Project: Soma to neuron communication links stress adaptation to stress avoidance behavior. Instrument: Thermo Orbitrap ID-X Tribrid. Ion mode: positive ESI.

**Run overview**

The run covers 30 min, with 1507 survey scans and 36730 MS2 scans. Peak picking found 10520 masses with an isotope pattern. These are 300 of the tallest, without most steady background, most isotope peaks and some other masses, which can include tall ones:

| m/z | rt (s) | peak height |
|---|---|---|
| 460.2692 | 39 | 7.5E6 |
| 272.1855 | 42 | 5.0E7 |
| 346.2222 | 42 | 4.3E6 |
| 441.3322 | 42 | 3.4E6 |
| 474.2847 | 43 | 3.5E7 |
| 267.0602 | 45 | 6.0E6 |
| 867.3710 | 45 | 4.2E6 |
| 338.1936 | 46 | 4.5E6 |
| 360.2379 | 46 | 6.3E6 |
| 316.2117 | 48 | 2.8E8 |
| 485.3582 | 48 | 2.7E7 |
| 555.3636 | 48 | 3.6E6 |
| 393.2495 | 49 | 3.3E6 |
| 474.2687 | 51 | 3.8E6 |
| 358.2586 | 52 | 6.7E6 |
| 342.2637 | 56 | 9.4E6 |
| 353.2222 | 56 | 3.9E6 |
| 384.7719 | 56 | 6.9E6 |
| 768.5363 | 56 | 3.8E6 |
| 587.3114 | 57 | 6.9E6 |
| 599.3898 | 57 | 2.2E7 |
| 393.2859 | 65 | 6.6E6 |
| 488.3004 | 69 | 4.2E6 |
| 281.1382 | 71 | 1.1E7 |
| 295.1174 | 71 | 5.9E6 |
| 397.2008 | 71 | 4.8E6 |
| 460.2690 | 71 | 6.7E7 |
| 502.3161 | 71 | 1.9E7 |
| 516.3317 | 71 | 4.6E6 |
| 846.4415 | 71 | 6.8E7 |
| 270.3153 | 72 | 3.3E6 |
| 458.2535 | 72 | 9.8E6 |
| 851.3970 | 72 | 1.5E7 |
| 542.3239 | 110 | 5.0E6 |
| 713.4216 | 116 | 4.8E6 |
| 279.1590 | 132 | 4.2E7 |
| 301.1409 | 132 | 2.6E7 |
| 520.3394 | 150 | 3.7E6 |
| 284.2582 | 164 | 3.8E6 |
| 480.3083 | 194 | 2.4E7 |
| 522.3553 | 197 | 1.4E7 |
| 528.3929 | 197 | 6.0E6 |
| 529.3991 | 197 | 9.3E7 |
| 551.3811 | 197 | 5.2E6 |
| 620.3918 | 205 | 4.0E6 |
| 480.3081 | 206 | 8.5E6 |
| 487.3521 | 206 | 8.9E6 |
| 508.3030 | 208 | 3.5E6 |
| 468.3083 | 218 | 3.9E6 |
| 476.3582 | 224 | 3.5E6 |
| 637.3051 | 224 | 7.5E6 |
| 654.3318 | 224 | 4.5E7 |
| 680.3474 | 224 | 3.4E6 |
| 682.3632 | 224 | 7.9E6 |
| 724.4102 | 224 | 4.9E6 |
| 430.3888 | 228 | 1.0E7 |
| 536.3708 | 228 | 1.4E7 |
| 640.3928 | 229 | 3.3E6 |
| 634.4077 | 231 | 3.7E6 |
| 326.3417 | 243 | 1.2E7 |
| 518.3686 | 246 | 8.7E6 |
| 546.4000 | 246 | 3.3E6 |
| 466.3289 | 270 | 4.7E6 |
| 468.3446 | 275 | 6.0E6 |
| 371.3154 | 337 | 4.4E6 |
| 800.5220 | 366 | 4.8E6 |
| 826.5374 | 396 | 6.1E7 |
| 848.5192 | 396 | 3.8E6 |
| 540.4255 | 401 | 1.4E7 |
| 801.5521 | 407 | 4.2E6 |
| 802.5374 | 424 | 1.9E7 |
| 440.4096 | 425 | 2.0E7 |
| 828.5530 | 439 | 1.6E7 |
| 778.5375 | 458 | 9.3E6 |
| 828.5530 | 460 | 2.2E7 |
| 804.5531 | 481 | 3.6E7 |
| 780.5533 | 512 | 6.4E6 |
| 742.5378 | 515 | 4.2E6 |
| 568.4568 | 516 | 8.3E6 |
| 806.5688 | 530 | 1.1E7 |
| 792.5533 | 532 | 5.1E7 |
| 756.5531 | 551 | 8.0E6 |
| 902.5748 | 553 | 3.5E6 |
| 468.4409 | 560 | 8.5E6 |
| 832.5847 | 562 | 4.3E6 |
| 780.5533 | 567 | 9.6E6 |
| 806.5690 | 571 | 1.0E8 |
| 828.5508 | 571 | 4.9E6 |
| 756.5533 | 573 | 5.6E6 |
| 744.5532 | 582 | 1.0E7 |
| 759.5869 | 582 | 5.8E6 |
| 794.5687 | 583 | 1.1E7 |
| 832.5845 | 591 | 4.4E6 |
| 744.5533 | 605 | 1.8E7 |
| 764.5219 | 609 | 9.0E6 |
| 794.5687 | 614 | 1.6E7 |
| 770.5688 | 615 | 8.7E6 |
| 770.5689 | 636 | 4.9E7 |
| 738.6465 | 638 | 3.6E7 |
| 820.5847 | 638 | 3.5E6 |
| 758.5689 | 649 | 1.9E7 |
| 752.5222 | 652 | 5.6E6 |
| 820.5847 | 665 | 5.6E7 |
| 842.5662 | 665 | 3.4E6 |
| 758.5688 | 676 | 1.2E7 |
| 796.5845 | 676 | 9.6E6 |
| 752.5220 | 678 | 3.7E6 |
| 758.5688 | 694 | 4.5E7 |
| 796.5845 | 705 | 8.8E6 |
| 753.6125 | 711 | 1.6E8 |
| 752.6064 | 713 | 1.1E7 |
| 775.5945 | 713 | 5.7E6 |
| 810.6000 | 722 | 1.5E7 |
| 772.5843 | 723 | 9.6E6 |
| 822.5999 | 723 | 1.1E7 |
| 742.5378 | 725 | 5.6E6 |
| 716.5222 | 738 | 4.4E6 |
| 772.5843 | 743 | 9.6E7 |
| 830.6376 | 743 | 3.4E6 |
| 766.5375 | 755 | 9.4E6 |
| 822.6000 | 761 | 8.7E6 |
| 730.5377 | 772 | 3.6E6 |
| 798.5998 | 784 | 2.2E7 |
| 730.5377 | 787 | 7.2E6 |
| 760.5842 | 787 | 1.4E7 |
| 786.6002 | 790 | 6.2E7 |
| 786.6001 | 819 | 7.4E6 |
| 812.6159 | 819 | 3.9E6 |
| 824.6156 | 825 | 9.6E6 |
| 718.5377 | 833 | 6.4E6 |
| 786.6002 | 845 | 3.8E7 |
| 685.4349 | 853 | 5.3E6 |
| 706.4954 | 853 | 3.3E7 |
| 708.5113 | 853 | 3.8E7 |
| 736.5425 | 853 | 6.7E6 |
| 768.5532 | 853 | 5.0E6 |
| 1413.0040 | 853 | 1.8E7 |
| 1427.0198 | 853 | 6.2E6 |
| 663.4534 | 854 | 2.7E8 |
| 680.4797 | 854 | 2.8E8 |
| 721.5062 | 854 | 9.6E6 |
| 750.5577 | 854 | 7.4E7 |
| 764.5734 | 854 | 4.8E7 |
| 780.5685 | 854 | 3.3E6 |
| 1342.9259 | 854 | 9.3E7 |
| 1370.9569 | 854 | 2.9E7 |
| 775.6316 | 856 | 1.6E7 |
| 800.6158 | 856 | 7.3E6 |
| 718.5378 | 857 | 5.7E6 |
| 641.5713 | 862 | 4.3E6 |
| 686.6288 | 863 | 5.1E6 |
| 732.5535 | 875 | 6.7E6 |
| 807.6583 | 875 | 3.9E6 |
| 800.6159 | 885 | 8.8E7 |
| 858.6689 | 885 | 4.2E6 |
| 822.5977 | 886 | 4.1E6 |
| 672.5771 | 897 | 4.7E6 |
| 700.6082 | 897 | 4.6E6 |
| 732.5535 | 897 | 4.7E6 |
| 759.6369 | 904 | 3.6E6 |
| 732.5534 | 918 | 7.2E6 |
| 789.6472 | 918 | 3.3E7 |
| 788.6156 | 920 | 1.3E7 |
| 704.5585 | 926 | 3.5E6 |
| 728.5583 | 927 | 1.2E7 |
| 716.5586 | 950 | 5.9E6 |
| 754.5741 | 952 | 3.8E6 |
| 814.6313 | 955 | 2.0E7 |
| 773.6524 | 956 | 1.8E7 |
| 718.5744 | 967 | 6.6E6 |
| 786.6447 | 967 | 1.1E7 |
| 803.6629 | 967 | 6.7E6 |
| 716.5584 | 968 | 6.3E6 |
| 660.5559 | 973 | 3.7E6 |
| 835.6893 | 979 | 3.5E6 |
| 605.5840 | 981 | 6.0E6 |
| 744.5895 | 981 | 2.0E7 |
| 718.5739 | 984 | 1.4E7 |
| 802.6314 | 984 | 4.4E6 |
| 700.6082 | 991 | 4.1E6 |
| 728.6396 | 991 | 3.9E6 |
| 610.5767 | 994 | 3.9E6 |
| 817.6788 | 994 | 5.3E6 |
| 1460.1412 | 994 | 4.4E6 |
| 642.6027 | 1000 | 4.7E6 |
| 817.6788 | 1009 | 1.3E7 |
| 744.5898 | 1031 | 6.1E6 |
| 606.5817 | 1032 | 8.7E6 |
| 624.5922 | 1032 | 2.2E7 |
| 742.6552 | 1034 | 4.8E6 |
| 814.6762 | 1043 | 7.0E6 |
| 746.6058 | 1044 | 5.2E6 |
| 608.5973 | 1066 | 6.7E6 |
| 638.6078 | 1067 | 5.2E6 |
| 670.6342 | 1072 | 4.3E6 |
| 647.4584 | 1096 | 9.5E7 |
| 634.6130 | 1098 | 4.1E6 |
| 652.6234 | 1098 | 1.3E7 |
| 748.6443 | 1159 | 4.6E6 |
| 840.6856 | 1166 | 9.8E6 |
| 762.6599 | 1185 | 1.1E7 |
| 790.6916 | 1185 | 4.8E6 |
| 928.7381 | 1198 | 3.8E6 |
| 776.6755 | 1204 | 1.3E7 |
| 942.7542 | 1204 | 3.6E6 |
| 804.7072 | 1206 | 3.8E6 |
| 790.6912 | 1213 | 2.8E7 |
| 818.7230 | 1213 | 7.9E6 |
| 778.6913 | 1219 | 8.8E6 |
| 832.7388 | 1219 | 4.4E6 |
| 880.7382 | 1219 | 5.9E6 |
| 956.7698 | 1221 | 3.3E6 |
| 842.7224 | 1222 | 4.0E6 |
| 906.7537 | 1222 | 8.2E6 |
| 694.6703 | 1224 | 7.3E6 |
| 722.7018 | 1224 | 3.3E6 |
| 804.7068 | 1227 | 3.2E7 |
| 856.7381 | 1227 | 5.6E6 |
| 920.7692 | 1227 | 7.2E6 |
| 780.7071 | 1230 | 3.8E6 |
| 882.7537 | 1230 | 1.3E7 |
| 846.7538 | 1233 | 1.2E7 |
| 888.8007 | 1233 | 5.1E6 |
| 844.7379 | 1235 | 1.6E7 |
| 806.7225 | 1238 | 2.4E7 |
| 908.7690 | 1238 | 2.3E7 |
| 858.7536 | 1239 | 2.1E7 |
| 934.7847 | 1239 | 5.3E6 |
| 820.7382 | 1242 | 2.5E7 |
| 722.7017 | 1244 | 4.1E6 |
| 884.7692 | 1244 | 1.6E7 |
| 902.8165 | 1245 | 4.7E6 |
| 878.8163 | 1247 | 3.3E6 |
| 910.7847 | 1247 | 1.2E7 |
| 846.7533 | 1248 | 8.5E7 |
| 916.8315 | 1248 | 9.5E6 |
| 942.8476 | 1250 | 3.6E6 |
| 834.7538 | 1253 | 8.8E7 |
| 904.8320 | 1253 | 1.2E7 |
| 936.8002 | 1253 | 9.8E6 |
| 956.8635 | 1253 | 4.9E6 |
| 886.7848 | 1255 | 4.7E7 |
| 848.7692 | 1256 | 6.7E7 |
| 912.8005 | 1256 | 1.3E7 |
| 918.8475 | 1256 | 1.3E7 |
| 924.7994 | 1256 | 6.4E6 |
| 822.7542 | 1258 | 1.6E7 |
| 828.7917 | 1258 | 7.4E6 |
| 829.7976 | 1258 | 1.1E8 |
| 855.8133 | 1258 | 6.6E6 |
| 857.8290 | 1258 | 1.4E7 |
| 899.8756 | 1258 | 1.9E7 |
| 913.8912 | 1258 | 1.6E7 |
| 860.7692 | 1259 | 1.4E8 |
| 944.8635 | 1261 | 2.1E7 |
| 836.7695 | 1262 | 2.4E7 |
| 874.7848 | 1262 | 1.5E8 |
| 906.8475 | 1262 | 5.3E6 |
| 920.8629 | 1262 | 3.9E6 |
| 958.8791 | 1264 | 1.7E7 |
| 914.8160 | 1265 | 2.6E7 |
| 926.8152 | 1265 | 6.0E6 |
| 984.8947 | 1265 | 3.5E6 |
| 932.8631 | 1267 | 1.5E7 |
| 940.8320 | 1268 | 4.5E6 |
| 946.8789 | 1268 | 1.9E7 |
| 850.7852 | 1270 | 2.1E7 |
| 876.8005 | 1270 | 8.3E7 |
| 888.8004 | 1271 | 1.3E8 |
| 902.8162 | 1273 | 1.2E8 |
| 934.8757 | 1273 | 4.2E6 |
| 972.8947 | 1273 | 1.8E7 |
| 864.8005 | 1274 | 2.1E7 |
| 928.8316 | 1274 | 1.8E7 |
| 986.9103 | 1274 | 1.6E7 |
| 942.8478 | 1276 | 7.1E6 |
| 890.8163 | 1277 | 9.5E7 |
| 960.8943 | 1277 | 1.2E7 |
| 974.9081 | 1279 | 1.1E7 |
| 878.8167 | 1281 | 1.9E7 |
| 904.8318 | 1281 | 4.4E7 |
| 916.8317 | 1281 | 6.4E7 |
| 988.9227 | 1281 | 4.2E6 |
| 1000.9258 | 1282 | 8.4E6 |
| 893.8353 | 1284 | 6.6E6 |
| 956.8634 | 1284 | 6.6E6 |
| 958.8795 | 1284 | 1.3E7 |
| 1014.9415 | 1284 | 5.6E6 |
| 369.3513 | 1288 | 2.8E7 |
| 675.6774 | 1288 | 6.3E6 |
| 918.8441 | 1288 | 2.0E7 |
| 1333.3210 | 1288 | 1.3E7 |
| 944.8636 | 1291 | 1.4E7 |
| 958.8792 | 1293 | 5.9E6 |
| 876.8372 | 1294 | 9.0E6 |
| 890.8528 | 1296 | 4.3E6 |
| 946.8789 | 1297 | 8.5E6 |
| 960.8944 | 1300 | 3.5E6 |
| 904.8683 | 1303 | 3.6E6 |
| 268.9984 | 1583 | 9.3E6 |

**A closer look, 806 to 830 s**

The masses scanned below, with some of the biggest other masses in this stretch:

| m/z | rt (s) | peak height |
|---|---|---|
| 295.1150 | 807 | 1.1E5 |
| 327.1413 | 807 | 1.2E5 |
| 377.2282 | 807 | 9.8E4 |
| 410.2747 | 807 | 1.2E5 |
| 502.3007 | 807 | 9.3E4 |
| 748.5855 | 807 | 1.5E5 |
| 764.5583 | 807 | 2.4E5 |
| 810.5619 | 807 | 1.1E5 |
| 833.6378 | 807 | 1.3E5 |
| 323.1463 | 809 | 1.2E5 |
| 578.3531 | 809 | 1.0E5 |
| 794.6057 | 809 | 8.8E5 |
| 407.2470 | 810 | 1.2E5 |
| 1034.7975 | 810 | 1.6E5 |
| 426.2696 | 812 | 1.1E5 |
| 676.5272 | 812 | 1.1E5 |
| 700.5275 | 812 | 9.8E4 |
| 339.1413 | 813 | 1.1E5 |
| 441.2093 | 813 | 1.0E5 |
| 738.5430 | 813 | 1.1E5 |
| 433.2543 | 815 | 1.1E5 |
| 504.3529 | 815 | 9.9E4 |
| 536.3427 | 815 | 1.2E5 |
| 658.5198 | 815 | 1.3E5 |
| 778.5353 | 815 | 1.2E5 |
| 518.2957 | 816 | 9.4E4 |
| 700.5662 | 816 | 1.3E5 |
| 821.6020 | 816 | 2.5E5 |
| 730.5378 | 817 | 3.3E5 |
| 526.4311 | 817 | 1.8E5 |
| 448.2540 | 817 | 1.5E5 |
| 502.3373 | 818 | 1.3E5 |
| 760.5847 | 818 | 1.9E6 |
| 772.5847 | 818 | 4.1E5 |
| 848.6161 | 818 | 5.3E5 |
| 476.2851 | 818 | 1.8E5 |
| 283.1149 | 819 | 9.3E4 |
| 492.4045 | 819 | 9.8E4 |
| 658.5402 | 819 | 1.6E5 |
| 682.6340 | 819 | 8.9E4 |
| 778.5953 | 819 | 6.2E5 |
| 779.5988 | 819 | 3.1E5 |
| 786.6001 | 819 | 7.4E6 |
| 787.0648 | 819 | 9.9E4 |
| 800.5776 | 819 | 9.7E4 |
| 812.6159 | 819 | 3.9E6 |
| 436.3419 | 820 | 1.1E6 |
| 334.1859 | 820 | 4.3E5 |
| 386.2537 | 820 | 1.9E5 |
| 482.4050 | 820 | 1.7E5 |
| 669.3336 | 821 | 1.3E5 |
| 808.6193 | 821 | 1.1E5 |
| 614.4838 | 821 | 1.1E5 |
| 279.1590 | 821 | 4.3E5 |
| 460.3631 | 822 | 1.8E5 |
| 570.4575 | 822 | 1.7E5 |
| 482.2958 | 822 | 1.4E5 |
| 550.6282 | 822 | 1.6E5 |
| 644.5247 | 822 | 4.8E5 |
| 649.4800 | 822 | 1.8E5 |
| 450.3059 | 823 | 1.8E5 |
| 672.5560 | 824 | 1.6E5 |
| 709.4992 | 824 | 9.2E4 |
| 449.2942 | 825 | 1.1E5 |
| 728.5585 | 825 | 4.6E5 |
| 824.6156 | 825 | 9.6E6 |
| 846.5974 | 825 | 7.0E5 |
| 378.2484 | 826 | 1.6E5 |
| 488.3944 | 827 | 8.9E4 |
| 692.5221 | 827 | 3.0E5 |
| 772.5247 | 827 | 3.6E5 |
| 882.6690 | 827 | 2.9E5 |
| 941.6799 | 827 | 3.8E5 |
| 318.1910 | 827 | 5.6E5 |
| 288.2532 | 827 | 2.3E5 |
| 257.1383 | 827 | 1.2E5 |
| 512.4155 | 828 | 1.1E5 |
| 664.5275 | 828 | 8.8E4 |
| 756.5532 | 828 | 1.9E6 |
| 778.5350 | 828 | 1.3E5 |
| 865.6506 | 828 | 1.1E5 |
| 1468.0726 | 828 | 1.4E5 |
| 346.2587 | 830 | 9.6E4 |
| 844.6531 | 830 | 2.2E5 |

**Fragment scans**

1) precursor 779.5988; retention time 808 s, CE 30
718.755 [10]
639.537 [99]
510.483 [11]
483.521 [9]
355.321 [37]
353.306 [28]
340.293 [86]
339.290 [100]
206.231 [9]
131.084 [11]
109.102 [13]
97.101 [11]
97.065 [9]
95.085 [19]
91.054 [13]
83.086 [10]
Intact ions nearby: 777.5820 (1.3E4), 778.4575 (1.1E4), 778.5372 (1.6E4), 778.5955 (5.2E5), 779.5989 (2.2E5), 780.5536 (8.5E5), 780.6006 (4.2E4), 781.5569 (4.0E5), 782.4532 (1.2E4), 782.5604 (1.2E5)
Tentative composition C42H85NO9P+. The selected precursor is its M+1 isotope peak.

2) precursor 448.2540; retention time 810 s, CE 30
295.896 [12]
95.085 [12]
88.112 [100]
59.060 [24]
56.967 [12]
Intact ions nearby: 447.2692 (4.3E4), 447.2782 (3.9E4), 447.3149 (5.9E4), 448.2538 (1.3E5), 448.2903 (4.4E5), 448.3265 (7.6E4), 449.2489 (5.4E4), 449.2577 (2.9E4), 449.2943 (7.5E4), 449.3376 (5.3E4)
By mass alone: 95.085 C7H11+, 88.112 C5H14N+, 59.060 C2H7N2+. The spectrum may be mixed.

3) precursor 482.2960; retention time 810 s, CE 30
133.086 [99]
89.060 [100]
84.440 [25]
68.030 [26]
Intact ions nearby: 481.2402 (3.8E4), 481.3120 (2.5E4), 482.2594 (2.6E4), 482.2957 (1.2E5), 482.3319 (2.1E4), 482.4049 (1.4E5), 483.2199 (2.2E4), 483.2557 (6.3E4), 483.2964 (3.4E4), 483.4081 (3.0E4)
Composition C22H44NO10+; not identified further. A better scan would help confirm this. Confidence 0.95. The spectrum may be mixed.
Peak formulas, by exact mass: 89.060: C4H9O2+; 133.086: C6H13O3+

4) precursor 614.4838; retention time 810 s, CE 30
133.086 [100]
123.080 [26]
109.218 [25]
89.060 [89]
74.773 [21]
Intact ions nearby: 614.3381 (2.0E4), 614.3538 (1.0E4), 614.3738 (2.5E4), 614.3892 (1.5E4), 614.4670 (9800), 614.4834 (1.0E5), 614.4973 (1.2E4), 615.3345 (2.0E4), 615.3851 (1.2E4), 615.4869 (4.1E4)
C31H68NO10+; most likely C31H64O10 as [M+NH4]+. No structure assigned. Confidence 0.72.
Peak formulas, by exact mass: 89.060: C4H9O2+; 123.080: C8H11O+; 133.086: C6H13O3+
Chance of each structure for C31H64O10 [M+NH4]+: CCCCCCCCCCCCCOCCOCCOCCOCCOCCOCCOCCOCCOCCO, p=18%; something else, p=82%

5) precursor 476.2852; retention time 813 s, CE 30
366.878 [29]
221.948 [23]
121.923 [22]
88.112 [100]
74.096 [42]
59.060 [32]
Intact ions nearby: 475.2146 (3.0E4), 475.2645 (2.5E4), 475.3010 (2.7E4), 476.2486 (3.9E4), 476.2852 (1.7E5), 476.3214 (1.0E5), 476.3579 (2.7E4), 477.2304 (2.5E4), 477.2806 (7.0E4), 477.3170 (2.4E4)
By mass alone: 88.112 C5H14N+, 74.096 C4H12N+, 59.060 C2H7N2+. The spectrum may be mixed.

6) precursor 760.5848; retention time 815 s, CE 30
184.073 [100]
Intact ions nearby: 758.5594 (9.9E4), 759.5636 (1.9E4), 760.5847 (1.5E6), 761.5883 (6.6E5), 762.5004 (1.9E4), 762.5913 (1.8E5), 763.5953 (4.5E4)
C42H83NO8P+; most likely C42H82NO8P as [M+H]+. No structure assigned. Confidence 0.94. Likely class: Glycerophospholipids.
Peak formulas, by exact mass: 184.073: C5H15NO4P+

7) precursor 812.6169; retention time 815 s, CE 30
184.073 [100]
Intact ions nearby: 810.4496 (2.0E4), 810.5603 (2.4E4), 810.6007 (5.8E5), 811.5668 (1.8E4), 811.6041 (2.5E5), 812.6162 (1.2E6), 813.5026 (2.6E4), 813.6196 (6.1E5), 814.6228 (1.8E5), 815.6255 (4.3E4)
[M+H]+ of PC 38:3, C46H86NO8P. Confidence 0.96.
Peak formulas, by exact mass: 184.073: C5H15NO4P+

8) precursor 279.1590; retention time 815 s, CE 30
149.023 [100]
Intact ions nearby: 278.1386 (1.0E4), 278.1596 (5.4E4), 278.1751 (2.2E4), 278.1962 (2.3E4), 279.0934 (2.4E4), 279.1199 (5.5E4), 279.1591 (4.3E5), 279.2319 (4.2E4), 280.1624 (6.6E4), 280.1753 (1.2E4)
Composition C16H23O4+; not identified further. Confidence 0.98. Likely class: Benzene and substituted derivatives. A better scan would help confirm this.
Peak formulas, by exact mass: 149.023: C8H5O3+
Chance of each structure for C16H22O4 [M+H]+: Dibutyl phthalate, CCCCOC(=O)c1ccccc1C(=O)OCCCC, p=24%; Diisobutyl phthalate, CC(C)COC(=O)c1ccccc1C(=O)OCC(C)C, p=13%; something else, p=63%

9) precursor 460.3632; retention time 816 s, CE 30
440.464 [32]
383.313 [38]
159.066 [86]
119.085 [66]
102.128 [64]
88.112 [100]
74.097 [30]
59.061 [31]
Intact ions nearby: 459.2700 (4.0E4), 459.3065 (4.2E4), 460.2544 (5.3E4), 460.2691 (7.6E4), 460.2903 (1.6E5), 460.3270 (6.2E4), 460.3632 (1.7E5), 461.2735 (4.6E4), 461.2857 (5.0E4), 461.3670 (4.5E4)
Composition C25H50NO6+; not identified further. Confidence 0.96.
Peak formulas, by exact mass: 119.085: C9H11+; 159.066: C7H11O4+

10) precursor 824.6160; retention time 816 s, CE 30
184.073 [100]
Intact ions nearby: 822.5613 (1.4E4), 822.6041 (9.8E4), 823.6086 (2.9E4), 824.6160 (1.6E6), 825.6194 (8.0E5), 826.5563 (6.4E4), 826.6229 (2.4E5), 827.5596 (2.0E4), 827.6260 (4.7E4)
C47H87NO8P+; most likely C47H86NO8P as [M+H]+. No structure assigned. Confidence 0.99. Likely class: Glycerophospholipids.
Peak formulas, by exact mass: 184.073: C5H15NO4P+

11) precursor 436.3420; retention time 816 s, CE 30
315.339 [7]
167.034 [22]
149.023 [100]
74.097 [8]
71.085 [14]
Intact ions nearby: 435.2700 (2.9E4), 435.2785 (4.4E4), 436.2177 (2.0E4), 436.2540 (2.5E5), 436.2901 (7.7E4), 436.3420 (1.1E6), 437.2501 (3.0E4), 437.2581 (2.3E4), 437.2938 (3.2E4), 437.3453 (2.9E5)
C26H46NO4+; most likely C26H42O4 as [M+NH4]+. No structure assigned. Confidence 0.95. Likely class: Benzene and substituted derivatives.
Peak formulas, by exact mass: 71.085: C5H11+; 149.023: C8H5O3+; 167.034: C8H7O4+

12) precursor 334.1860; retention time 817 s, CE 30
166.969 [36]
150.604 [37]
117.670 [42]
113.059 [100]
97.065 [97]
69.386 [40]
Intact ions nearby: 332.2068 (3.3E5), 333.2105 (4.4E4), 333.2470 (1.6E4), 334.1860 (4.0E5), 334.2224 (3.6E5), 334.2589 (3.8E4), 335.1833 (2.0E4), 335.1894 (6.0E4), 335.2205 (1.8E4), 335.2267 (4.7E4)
Tentative composition C15H28NO7+. A better scan would help confirm this. Confidence 0.88.
Peak formulas, by exact mass: 97.065: C6H9O+; 113.059: C6H9O2+

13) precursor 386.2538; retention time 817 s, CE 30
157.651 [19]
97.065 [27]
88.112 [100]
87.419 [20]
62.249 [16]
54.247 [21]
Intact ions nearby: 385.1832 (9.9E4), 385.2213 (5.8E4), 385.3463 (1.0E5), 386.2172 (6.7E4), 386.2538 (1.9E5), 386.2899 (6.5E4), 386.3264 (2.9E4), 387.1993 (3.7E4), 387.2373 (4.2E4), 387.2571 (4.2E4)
Tentative composition C20H36NO6+. Another ion of the same compound would help confirm this. Confidence 0.74. The spectrum may be mixed.
Peak formulas, by exact mass: 88.112: C5H14N+; 97.065: C6H9O+

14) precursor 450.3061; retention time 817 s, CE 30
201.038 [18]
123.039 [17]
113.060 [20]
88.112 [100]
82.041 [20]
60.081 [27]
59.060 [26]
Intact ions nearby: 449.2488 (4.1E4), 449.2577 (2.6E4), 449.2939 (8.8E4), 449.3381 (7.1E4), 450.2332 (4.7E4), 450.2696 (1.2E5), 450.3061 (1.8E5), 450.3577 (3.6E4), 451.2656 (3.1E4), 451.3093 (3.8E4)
By mass alone: 113.060 C6H9O2+, 88.112 C5H14N+, 60.081 C3H10N+, 59.060 C2H7N2+. The spectrum may be mixed.

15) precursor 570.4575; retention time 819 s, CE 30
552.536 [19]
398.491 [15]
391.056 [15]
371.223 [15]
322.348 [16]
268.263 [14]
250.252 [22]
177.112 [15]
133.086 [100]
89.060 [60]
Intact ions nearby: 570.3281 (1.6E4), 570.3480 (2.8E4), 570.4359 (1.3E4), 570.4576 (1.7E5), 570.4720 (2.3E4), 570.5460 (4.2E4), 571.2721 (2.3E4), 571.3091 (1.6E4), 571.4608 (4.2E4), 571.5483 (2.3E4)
Composition C29H64NO9+; not identified further. Confidence 0.97. Likely class: Organooxygen compounds.
Peak formulas, by exact mass: 89.060: C4H9O2+; 133.086: C6H13O3+; 177.112: C8H17O4+; 250.252: C17H32N+; 268.263: C17H34NO+

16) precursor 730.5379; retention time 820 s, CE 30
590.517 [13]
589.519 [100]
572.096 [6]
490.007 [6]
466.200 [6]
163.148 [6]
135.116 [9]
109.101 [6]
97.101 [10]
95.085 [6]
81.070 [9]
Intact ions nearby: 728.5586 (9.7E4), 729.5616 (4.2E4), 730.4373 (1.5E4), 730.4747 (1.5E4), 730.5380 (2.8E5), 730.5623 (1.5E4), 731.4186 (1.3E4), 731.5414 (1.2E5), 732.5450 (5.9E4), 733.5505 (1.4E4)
Fragments are those of a phosphatidylethanolamine. Mass fits PE 35:2, C40H76NO8P, as [M+H]+.
Peak formulas, by exact mass: 81.070: C6H9+; 95.085: C7H11+; 97.101: C7H13+; 109.101: C8H13+; 135.116: C10H15+; 163.148: C12H19+; 589.519: C38H69O4+

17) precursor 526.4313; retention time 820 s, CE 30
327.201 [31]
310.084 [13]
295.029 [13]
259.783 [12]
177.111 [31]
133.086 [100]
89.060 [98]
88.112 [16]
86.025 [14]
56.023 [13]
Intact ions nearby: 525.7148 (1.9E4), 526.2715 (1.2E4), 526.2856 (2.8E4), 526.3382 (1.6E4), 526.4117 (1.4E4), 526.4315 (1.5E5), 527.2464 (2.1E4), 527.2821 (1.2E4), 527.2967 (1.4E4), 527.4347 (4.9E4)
C27H60NO8+; most likely C27H56O8 as [M+NH4]+. No structure assigned. Confidence 0.95. Likely class: Organooxygen compounds.
Peak formulas, by exact mass: 327.201: C14H31O8+
Chance of each structure for C27H56O8 [M+NH4]+: CCCCCCCCCCCCCOCCOCCOCCOCCOCCOCCOCCO, p=19%; CCCCCCCCCCCC(C)OCCOCCOCCOCCOCCOCCOCCO (in silico), p=10%; something else, p=71%

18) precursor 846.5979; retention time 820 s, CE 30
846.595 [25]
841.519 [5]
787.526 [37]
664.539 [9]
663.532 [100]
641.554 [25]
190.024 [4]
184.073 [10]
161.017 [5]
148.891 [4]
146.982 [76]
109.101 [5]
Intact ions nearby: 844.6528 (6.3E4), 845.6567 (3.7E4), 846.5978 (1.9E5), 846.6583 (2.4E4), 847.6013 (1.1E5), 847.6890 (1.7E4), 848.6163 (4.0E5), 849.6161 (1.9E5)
Appears at about the same time as scan 10, and the two masses fit one molecule, C47H86NO8P, as [M+H]+ there and [M+Na]+ here. So this ion is probably C47H86NNaO8P+.
Peak formulas, by exact mass: 109.101: C8H13+; 146.982: C2H5NaO4P+; 190.024: C4H10NNaO4P+; 664.539: C38H76NNaO4P+; 846.595: precursor

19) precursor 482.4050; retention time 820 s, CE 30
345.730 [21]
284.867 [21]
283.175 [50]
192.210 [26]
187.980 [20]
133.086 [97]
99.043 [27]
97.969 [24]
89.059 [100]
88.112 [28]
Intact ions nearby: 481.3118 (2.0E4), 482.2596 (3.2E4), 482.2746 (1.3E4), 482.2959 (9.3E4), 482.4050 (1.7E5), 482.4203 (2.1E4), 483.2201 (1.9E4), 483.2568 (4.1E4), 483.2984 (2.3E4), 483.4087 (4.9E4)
Composition C25H56NO7+; not identified further. Confidence 0.98. Likely class: Organooxygen compounds.
Peak formulas, by exact mass: 99.043: C5H7O2+; 283.175: C12H27O7+

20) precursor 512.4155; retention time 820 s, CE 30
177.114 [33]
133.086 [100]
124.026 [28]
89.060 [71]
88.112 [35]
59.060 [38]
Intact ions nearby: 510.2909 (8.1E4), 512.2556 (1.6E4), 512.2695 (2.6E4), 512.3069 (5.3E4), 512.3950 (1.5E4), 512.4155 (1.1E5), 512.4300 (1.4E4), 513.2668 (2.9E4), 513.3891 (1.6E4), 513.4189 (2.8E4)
Composition C26H58NO8+; not identified further. Confidence 0.96. Likely class: Organooxygen compounds.
Peak formulas, by exact mass: 89.060: C4H9O2+; 133.086: C6H13O3+; 177.114: C11H15NO+•

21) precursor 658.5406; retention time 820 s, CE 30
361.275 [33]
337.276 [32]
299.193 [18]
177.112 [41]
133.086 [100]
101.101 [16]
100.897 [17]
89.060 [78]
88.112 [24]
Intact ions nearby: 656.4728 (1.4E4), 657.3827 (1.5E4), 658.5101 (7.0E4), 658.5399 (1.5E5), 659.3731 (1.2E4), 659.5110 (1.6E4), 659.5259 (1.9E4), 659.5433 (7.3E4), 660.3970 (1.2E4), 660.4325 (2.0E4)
Composition C41H72NO5+; not identified further. Confidence 0.98. Likely class: Glycerolipids.
Peak formulas, by exact mass: 337.276: C24H35N+•; 361.275: C26H35N+•

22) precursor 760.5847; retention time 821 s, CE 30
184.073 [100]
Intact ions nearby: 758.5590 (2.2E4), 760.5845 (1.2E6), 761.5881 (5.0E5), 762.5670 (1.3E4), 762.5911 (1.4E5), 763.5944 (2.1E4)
C42H83NO8P+; most likely C42H82NO8P as [M+H]+. No structure assigned. Confidence 0.94. Likely class: Glycerophospholipids.
Peak formulas, by exact mass: 184.073: C5H15NO4P+

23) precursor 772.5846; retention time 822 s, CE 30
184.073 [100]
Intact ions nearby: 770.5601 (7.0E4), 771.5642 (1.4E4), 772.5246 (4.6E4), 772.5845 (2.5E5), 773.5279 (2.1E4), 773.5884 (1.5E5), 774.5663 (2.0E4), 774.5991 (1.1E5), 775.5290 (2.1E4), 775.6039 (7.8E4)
Composition C43H83NO8P+; not identified further. Confidence 0.94. Likely class: Glycerophospholipids.
Peak formulas, by exact mass: 184.073: C5H15NO4P+

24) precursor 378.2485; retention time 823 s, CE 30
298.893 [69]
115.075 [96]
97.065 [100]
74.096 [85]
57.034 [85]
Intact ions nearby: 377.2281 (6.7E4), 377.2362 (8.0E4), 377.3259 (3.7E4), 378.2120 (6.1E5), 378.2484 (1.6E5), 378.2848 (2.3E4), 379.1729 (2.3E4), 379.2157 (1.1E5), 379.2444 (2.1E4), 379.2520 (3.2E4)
Composition C18H36NO7+; not identified further. Confidence 0.94.
Peak formulas, by exact mass: 57.034: C3H5O+; 74.096: C4H12N+; 97.065: C6H9O+; 115.075: C6H11O2+

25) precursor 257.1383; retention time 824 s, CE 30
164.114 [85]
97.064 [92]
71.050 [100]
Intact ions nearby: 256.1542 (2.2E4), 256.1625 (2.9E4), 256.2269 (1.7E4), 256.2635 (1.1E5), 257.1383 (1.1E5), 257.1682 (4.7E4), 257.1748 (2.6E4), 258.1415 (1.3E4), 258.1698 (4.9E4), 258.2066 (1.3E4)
Composition C13H21O5+; not identified further. Another ion of the same compound would help confirm this. Confidence 0.92.
Peak formulas, by exact mass: 71.050: C4H7O+; 97.064: C6H9O+

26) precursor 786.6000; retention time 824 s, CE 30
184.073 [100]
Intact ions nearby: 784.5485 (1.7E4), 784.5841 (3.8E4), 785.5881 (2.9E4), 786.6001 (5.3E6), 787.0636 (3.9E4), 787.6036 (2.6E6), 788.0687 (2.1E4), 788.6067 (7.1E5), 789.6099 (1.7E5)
Composition C44H85NO8P+; not identified further. Confidence 1.00. Likely class: Glycerophospholipids.
Peak formulas, by exact mass: 184.073: C5H15NO4P+

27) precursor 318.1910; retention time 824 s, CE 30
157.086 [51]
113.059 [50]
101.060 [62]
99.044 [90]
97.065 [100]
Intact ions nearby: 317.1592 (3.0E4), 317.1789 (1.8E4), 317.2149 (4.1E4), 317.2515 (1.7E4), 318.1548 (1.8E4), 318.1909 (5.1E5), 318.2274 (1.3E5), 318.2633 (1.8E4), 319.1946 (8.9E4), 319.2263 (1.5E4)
Composition C15H28NO6+; not identified further. Confidence 0.98.
Peak formulas, by exact mass: 97.065: C6H9O+; 99.044: C5H7O2+; 101.060: C5H9O2+; 113.059: C6H9O2+; 157.086: C8H13O3+

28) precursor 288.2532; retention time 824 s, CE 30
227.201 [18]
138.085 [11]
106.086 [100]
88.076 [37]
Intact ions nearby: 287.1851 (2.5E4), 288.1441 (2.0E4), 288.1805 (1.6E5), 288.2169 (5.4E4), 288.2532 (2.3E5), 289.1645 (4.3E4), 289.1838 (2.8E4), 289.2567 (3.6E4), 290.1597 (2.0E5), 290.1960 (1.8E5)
Lauryl diethanolamide, CCCCCCCCCCCC(=O)N(CCO)CCO or a close isomer (C16H33NO3, [M+H]+). Confidence 0.99. Likely class: Fatty Acyls.
Peak formulas, by exact mass: 88.076: C4H10NO+; 106.086: C4H12NO2+
Chance of each structure for C16H33NO3 [M+H]+: Lauryl diethanolamide, CCCCCCCCCCCC(=O)N(CCO)CCO, p=16%; something else, p=84%

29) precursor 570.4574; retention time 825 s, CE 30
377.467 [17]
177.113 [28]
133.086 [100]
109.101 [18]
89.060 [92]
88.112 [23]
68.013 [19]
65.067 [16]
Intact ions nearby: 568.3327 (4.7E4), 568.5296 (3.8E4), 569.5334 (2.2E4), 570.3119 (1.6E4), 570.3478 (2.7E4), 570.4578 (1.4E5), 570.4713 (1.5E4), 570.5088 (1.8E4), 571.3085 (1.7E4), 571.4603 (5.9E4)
Composition C29H64NO9+; not identified further. Confidence 0.97. Likely class: Organooxygen compounds.
Peak formulas, by exact mass: 89.060: C4H9O2+; 109.101: C8H13+; 133.086: C6H13O3+; 177.113: C8H17O4+

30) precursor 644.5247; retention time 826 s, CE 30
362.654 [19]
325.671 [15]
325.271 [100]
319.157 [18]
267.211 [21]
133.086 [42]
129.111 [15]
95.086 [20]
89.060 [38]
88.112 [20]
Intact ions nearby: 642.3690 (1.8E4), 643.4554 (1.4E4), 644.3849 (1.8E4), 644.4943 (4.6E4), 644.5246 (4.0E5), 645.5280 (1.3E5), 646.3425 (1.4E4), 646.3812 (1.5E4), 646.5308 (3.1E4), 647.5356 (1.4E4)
Composition C40H70NO5+; not identified further.

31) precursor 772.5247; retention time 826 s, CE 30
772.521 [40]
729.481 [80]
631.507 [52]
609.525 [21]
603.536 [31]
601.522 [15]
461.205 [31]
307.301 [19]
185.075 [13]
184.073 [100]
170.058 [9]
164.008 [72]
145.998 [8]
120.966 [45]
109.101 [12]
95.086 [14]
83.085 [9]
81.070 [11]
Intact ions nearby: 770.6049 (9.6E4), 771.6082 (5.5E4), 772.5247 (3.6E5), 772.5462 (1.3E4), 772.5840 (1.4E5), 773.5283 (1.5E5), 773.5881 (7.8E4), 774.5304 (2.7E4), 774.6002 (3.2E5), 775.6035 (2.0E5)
Composition C43H76NNaO7P+; not identified further. Confidence 0.93. Likely class: Glycerophospholipids. Another ion of the same compound would help confirm this.
Peak formulas, by exact mass: 81.070: C6H9+; 83.085: C6H11+; 95.086: C7H11+; 109.101: C8H13+; 145.998: C2H6NNaO3P+; 164.008: C2H8NNaO4P+; 461.205: C23H35NaO6P+; 601.522: C42H67NO+•; 603.536: C42H69NO+•; 631.507: C39H70NO3P+•; 729.481: C41H71NaO7P+ loss of C2H5N; 772.521: precursor

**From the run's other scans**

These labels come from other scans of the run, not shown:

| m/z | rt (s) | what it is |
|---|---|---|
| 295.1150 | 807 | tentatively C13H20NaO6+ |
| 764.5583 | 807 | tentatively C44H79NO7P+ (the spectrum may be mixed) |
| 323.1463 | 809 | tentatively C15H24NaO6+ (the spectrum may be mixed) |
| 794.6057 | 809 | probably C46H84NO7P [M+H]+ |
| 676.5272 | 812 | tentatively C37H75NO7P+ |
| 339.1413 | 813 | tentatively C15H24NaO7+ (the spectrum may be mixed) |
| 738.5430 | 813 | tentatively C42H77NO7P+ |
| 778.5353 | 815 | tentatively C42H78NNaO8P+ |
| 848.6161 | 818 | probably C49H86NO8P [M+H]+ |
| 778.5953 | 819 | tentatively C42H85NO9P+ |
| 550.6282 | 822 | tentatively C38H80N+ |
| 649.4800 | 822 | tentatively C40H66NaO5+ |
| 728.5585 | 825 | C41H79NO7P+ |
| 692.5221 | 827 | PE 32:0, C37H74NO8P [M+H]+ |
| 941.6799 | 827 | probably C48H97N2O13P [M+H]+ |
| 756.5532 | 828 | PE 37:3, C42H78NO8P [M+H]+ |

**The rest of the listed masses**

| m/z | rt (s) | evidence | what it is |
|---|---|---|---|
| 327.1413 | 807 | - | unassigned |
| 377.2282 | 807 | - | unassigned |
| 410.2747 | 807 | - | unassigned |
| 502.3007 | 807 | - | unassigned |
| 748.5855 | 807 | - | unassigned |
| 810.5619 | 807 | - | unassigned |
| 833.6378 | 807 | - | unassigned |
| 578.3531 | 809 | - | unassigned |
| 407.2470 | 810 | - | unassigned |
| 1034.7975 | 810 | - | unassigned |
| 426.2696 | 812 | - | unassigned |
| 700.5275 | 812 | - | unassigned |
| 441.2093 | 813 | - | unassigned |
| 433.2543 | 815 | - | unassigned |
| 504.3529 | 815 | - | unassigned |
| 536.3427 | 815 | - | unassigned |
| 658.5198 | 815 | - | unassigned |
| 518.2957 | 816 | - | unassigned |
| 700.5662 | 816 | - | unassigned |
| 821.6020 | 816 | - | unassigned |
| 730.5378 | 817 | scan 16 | PE 35:2, C40H76NO8P [M+H]+ |
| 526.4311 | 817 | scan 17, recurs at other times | probably C27H56O8 [M+NH4]+ (perhaps background, or a peak's tail) |
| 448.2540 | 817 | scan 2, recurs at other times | unassigned (perhaps background, or a peak's tail) |
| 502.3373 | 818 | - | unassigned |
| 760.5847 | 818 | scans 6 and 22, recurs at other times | probably C42H82NO8P [M+H]+ (perhaps background, or a peak's tail) |
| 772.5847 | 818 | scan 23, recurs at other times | C43H83NO8P+ (perhaps background, or a peak's tail) |
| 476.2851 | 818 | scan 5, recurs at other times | unassigned (perhaps background, or a peak's tail) |
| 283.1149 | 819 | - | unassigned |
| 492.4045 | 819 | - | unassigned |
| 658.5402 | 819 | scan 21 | C41H72NO5+ |
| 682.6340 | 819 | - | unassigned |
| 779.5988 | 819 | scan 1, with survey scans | probably an isotope peak of 778.5953 |
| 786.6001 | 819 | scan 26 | C44H85NO8P+ |
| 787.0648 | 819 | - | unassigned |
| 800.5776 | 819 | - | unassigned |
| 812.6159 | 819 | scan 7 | PC 38:3, C46H86NO8P [M+H]+ |
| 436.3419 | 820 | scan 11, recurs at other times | probably C26H42O4 [M+NH4]+ (perhaps background, or a peak's tail) |
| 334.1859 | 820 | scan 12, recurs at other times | tentatively C15H28NO7+ (perhaps background, or a peak's tail) |
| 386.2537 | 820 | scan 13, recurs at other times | tentatively C20H36NO6+ (the spectrum may be mixed) (perhaps background, or a peak's tail) |
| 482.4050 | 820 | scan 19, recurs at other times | C25H56NO7+ (perhaps background, or a peak's tail) |
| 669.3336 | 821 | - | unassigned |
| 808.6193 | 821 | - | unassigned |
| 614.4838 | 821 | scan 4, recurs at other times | probably C31H64O10 [M+NH4]+ (perhaps background, or a peak's tail) |
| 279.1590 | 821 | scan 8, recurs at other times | probably C16H23O4+ (perhaps background, or a peak's tail) |
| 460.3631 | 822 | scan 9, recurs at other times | C25H50NO6+ (perhaps background, or a peak's tail) |
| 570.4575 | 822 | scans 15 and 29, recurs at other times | C29H64NO9+ (perhaps background, or a peak's tail) |
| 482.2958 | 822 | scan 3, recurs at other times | probably C22H44NO10+ (the spectrum may be mixed) (perhaps background, or a peak's tail) |
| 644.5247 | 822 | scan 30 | probably C40H70NO5+ |
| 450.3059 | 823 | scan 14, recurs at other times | unassigned (perhaps background, or a peak's tail) |
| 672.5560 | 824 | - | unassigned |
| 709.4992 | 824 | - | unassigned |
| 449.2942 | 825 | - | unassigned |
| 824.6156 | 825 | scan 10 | probably C47H86NO8P [M+H]+ |
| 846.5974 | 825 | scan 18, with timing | probably [M+Na]+ of the molecule that gives 824.6156 (C47H86NO8P) |
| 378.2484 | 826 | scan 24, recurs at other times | C18H36NO7+ (perhaps background, or a peak's tail) |
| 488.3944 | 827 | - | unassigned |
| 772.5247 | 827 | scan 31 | probably C43H76NNaO7P+ |
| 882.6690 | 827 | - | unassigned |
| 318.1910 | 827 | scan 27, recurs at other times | C15H28NO6+ (perhaps background, or a peak's tail) |
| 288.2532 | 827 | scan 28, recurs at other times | Lauryl diethanolamide or an isomer, C16H33NO3 [M+H]+, usually a lab contaminant (perhaps background, or a peak's tail) |
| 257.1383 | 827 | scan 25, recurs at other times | probably C13H21O5+ (perhaps background, or a peak's tail) |
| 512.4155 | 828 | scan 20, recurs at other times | C26H58NO8+ (perhaps background, or a peak's tail) |
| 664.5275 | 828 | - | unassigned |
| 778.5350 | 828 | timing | probably [M+Na]+ of the molecule that gives 756.5532 (PE 37:3) |
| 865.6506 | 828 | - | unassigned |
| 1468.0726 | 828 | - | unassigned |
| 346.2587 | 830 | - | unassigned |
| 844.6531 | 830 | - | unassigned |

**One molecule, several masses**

- At 825 s, 2 masses probably come from one molecule, C47H86NO8P: 824.6156 [M+H]+ and 846.5974 [M+Na]+.
- At 828 s, 2 masses probably come from one molecule, PE 37:3 (C42H78NO8P): 756.5532 [M+H]+ and 778.5350 [M+Na]+.